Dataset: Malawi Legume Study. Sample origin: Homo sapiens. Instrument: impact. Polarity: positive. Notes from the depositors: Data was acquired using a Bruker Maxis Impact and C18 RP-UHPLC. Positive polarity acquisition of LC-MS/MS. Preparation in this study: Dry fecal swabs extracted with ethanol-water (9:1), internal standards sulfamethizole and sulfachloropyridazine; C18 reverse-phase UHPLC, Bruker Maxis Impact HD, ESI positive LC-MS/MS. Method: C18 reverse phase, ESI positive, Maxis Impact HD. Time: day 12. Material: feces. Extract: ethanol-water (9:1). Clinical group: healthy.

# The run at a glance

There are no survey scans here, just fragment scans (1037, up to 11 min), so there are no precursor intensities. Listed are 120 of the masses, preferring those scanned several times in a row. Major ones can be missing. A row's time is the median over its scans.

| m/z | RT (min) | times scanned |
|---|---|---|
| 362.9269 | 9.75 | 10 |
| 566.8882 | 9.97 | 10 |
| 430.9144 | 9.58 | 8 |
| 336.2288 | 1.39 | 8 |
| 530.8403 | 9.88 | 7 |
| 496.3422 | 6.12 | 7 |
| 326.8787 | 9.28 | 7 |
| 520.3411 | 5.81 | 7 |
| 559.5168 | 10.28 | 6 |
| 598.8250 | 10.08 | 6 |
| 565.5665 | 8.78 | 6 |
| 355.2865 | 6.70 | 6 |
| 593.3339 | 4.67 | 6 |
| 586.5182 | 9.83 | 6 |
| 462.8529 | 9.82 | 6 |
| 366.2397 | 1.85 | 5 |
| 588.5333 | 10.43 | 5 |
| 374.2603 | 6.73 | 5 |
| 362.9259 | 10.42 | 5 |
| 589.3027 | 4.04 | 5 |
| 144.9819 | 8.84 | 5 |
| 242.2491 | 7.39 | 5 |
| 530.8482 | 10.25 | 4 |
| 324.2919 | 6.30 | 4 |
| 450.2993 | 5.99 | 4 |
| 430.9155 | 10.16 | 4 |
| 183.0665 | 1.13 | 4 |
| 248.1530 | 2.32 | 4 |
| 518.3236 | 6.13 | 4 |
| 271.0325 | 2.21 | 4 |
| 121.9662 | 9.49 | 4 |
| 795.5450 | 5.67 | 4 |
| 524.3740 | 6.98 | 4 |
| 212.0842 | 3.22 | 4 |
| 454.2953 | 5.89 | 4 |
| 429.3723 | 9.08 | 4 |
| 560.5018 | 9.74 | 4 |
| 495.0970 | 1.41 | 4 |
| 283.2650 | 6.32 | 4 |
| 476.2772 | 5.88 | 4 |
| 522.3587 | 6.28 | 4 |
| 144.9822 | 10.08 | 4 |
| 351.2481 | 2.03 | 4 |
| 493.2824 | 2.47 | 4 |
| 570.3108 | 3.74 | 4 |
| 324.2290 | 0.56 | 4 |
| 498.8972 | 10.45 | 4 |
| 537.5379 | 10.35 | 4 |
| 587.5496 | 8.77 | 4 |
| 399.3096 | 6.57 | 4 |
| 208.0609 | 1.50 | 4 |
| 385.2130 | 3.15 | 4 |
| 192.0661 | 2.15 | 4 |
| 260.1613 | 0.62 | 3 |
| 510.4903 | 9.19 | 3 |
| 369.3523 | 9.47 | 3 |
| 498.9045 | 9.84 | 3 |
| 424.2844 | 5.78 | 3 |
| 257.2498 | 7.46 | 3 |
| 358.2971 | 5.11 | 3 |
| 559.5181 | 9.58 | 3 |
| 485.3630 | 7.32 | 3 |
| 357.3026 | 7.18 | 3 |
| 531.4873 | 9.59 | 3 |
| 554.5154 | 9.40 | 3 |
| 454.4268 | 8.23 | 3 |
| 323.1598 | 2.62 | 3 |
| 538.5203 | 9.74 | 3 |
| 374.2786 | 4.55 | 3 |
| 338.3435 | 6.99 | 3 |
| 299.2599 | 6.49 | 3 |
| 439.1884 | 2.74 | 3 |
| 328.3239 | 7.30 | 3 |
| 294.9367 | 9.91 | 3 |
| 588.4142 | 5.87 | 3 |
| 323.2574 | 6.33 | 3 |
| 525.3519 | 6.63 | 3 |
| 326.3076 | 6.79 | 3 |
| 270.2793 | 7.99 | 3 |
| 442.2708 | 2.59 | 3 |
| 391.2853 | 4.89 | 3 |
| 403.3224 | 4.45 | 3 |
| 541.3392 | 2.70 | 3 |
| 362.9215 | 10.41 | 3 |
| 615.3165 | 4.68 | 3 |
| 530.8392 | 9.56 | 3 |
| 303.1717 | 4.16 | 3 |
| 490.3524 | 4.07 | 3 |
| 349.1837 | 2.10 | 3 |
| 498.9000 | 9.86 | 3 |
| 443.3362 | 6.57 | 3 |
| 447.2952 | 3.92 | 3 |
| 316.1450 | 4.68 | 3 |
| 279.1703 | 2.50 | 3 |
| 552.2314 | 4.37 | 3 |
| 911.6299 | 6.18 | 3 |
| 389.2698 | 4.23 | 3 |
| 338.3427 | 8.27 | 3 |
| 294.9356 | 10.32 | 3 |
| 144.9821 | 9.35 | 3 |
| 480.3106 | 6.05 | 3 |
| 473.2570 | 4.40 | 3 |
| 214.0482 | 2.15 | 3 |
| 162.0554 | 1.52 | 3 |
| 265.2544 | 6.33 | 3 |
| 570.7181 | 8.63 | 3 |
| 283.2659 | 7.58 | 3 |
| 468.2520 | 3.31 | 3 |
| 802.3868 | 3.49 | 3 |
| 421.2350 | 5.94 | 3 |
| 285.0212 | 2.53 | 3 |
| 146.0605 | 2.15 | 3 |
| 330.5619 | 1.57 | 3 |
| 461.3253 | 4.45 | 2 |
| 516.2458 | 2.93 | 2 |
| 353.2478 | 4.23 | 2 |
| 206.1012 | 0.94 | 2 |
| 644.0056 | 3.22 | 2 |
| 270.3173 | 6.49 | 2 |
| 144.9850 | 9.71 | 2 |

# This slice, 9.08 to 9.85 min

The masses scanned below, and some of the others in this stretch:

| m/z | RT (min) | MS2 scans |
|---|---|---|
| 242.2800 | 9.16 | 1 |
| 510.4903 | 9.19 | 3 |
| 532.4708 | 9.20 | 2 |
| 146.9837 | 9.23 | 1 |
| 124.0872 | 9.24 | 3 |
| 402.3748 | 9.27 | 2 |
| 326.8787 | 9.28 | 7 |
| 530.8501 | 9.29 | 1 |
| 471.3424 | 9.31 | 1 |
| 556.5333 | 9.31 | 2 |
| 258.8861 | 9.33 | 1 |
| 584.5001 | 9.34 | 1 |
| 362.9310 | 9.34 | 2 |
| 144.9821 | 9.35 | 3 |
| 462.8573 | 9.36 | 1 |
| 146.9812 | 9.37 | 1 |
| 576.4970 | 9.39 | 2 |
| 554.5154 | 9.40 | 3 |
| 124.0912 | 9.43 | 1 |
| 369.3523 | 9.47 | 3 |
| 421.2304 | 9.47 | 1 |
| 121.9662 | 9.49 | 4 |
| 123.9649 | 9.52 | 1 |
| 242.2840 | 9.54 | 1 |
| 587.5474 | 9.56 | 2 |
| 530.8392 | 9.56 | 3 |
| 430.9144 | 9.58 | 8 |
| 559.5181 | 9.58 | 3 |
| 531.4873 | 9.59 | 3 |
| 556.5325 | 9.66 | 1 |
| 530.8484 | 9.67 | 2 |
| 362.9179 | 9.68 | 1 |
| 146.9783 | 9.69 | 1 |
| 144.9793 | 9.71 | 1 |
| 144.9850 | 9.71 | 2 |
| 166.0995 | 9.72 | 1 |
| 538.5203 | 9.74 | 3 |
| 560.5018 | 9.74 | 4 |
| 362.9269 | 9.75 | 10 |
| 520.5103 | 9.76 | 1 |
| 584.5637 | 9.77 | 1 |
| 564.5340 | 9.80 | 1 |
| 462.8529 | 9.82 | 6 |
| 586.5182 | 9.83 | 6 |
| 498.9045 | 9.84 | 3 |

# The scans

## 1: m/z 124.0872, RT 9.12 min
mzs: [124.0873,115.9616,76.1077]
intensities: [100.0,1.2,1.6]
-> The ion is C6H10N3+. This scan alone may not settle the call.

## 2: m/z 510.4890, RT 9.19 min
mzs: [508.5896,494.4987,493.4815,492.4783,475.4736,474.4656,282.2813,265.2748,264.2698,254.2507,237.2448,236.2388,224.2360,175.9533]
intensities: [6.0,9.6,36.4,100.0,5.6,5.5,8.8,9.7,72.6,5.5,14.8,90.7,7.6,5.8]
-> Fragments are those of a ceramide. Mass fits Cer 32:1;O2, C32H63NO3, as [M+H]+. Only the total of carbons and double bonds is known.
Fragment ions:
  224.2360 = C15H30N+
  236.2388 = C16H30N+
  254.2507 = C16H32NO+
  264.2698 = C18H34N+
  282.2813 = C18H36NO+
  474.4656 = C32H60NO+ loss of 2 H2O
  492.4783 = C32H62NO2+ loss of H2O

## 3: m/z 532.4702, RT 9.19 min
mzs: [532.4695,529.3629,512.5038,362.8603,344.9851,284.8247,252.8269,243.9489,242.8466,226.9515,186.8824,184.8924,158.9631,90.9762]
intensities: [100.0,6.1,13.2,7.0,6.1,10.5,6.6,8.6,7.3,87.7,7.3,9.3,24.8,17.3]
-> Comes out with scan 2, and together they fit one molecule, C32H63NO3, as [M+H]+ there and [M+Na]+ here. The ion is then C32H63NNaO3+.

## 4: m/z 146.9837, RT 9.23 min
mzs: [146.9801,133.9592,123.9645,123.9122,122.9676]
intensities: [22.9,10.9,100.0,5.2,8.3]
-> Likely inorganic or metal-containing ion.

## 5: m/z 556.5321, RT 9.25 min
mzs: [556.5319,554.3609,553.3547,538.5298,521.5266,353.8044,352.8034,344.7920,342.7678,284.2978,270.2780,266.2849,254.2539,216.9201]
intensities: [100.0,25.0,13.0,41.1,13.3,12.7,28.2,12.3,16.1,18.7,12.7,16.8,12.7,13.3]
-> Best ion formula, uncertain: C34H70NO4+.

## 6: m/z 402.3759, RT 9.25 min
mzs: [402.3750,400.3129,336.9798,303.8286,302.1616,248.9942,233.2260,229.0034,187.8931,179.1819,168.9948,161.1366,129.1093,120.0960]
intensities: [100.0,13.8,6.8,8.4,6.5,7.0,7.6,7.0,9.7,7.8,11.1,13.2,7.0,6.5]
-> Best ion formula, uncertain: C27H48NO+. This scan alone may not settle the call.

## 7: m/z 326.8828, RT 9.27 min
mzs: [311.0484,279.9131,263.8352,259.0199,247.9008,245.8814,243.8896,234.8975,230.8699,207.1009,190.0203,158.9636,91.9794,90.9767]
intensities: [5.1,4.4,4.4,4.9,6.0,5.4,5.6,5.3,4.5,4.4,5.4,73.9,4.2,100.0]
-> Likely inorganic or metal-containing ion.

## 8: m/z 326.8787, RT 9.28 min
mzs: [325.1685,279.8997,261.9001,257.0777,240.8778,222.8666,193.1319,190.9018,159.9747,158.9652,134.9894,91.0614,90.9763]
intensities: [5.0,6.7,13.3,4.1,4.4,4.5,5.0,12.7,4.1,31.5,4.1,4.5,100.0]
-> Reads as salt cluster ion (C2H6O6Cl2Na4K+).

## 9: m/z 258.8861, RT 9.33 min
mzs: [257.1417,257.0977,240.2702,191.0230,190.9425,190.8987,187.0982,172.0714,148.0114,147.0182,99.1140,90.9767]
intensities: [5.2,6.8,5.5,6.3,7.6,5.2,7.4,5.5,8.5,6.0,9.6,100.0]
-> Likely inorganic or metal-containing ion.

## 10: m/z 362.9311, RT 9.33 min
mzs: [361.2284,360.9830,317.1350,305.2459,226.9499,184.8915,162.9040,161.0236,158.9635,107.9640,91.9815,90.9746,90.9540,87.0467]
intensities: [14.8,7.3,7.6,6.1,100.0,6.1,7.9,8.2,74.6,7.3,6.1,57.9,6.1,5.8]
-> Likely inorganic or metal-containing ion. This scan alone may not settle the call.

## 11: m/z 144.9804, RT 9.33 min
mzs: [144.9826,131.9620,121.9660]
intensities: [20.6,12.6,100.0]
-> Likely inorganic or metal-containing ion. This scan alone may not settle the call.

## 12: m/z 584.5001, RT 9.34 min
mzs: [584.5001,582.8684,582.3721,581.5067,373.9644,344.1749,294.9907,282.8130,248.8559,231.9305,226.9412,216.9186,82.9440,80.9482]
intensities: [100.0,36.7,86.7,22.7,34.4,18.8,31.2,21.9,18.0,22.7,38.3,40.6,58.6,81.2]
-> Best ion formula, uncertain: C36H67NNaO3+. This ion alone may not settle the call. Much of the strong signal is not assigned to this ion.

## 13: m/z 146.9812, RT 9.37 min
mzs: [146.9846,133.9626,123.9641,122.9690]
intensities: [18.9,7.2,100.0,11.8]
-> Likely inorganic or metal-containing ion.

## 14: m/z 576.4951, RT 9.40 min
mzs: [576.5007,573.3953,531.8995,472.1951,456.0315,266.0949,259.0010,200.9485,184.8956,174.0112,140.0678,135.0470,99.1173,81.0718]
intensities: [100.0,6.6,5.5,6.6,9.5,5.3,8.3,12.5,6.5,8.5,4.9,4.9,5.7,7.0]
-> The ion is C34H67NNaO4+. This ion alone may not settle the call.

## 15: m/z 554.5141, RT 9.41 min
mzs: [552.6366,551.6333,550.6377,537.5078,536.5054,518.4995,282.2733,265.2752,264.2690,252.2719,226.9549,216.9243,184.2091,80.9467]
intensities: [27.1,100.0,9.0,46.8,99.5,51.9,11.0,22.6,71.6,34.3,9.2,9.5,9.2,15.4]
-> The ion is C34H68NO4+.

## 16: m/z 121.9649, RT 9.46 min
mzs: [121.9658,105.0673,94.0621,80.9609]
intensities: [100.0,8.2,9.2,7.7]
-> Likely inorganic or metal-containing ion. This scan alone may not settle the call.

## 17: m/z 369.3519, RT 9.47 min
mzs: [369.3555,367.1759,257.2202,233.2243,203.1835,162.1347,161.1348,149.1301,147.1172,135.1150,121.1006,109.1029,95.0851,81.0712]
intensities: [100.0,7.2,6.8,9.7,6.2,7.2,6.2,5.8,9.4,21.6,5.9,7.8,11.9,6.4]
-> Best ion formula, uncertain: C27H45+.

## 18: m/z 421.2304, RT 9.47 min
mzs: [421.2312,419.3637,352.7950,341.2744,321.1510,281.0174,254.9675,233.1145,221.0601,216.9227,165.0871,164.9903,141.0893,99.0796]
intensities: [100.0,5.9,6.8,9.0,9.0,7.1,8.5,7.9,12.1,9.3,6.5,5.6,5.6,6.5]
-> Best ion formula, uncertain: C18H39NaO7P+. This scan alone may not settle the call.

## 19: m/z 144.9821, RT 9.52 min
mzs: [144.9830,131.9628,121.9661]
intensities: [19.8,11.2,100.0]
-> Likely inorganic or metal-containing ion.

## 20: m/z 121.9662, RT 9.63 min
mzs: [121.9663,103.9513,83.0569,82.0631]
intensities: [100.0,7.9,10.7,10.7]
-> Likely inorganic or metal-containing ion. This scan alone may not settle the call.

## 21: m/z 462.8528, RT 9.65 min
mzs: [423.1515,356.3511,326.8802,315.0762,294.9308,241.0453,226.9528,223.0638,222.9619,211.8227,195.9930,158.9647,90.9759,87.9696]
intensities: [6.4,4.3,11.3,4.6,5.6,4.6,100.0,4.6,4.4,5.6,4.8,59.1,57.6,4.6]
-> Likely inorganic or metal-containing ion.

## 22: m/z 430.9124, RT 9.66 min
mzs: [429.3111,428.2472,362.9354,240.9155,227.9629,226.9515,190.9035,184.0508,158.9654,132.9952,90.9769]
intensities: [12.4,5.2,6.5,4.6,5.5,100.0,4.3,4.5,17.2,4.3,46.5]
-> Likely salt cluster ion.

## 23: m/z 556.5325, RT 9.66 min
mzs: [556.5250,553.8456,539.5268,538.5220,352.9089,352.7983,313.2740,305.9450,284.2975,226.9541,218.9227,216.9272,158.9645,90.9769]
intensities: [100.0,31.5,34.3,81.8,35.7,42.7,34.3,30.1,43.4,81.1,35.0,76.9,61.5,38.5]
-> Precursor loses H2O to 538.5220.

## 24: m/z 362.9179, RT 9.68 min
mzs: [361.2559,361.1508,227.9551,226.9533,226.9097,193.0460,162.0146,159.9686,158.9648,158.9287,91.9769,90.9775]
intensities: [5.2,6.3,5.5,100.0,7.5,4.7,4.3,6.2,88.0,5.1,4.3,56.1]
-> Likely inorganic or metal-containing ion.

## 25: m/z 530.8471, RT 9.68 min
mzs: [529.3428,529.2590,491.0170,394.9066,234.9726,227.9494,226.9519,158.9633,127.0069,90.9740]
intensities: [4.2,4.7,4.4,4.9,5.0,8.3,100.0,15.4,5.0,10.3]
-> Likely inorganic or metal-containing ion. This scan alone may not settle the call.

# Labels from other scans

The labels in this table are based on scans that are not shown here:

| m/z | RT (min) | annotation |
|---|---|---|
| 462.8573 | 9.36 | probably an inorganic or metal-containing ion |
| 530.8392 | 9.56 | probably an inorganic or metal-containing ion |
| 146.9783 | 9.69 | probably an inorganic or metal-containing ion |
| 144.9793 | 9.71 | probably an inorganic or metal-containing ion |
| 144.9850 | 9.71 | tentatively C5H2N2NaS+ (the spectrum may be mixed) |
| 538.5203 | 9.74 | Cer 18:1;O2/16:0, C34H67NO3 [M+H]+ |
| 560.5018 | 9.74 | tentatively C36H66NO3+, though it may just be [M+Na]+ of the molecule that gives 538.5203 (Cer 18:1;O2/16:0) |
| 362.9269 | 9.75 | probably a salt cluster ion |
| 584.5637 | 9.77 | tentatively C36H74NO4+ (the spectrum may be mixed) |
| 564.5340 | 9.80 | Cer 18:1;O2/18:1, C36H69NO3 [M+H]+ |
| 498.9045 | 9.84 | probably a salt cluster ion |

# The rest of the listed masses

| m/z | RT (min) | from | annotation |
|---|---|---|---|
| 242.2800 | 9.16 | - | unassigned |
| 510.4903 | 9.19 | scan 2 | Cer 32:1;O2, C32H63NO3 [M+H]+ |
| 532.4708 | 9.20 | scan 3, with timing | probably [M+Na]+ of the molecule that gives 510.4903 (Cer 32:1;O2) |
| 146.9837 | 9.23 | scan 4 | probably an inorganic or metal-containing ion |
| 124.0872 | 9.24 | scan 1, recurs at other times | probably C6H10N3+ (perhaps background, or a peak's tail) |
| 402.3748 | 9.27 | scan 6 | tentatively C27H48NO+ |
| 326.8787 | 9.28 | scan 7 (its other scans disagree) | probably an inorganic or metal-containing ion |
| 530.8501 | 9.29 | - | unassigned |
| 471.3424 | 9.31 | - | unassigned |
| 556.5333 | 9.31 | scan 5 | tentatively C34H70NO4+ |
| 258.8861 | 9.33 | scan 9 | probably an inorganic or metal-containing ion |
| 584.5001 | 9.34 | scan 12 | tentatively C36H67NNaO3+ (the spectrum may be mixed) |
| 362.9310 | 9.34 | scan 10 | probably an inorganic or metal-containing ion |
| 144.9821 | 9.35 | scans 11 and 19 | probably an inorganic or metal-containing ion |
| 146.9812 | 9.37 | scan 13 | probably an inorganic or metal-containing ion |
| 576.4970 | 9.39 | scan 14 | probably C34H67NNaO4+ |
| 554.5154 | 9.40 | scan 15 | probably C34H68NO4+ |
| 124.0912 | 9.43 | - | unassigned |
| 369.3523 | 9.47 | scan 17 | tentatively C27H45+ |
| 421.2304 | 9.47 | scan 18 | tentatively C18H39NaO7P+ |
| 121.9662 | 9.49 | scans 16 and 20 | probably an inorganic or metal-containing ion |
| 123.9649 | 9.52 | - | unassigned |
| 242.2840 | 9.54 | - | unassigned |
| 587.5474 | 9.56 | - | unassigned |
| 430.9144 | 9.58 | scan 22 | probably a salt cluster ion |
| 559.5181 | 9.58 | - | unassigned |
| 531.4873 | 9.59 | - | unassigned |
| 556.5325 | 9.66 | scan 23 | unassigned |
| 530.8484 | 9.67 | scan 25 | probably an inorganic or metal-containing ion |
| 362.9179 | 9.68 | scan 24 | probably an inorganic or metal-containing ion |
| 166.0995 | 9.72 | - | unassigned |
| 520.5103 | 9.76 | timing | probably [M+H-H2O]+ of the molecule that gives 538.5203 (Cer 18:1;O2/16:0) |
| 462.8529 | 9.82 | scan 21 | probably an inorganic or metal-containing ion |
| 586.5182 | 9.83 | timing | probably [M+Na]+ of the molecule that gives 564.5340 (Cer 18:1;O2/18:1) |

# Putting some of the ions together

- At 9.19 min, 2 masses probably come from one molecule, Cer 32:1;O2 (C32H63NO3): 510.4903 [M+H]+ and 532.4708 [M+Na]+.
- At 9.74 min, 2 masses probably come from one molecule, Cer 18:1;O2/16:0 (C34H67NO3): 538.5203 [M+H]+ and 520.5103 [M+H-H2O]+.
- At 9.80 min, 2 masses probably come from one molecule, Cer 18:1;O2/18:1 (C36H69NO3): 564.5340 [M+H]+ and 586.5182 [M+Na]+.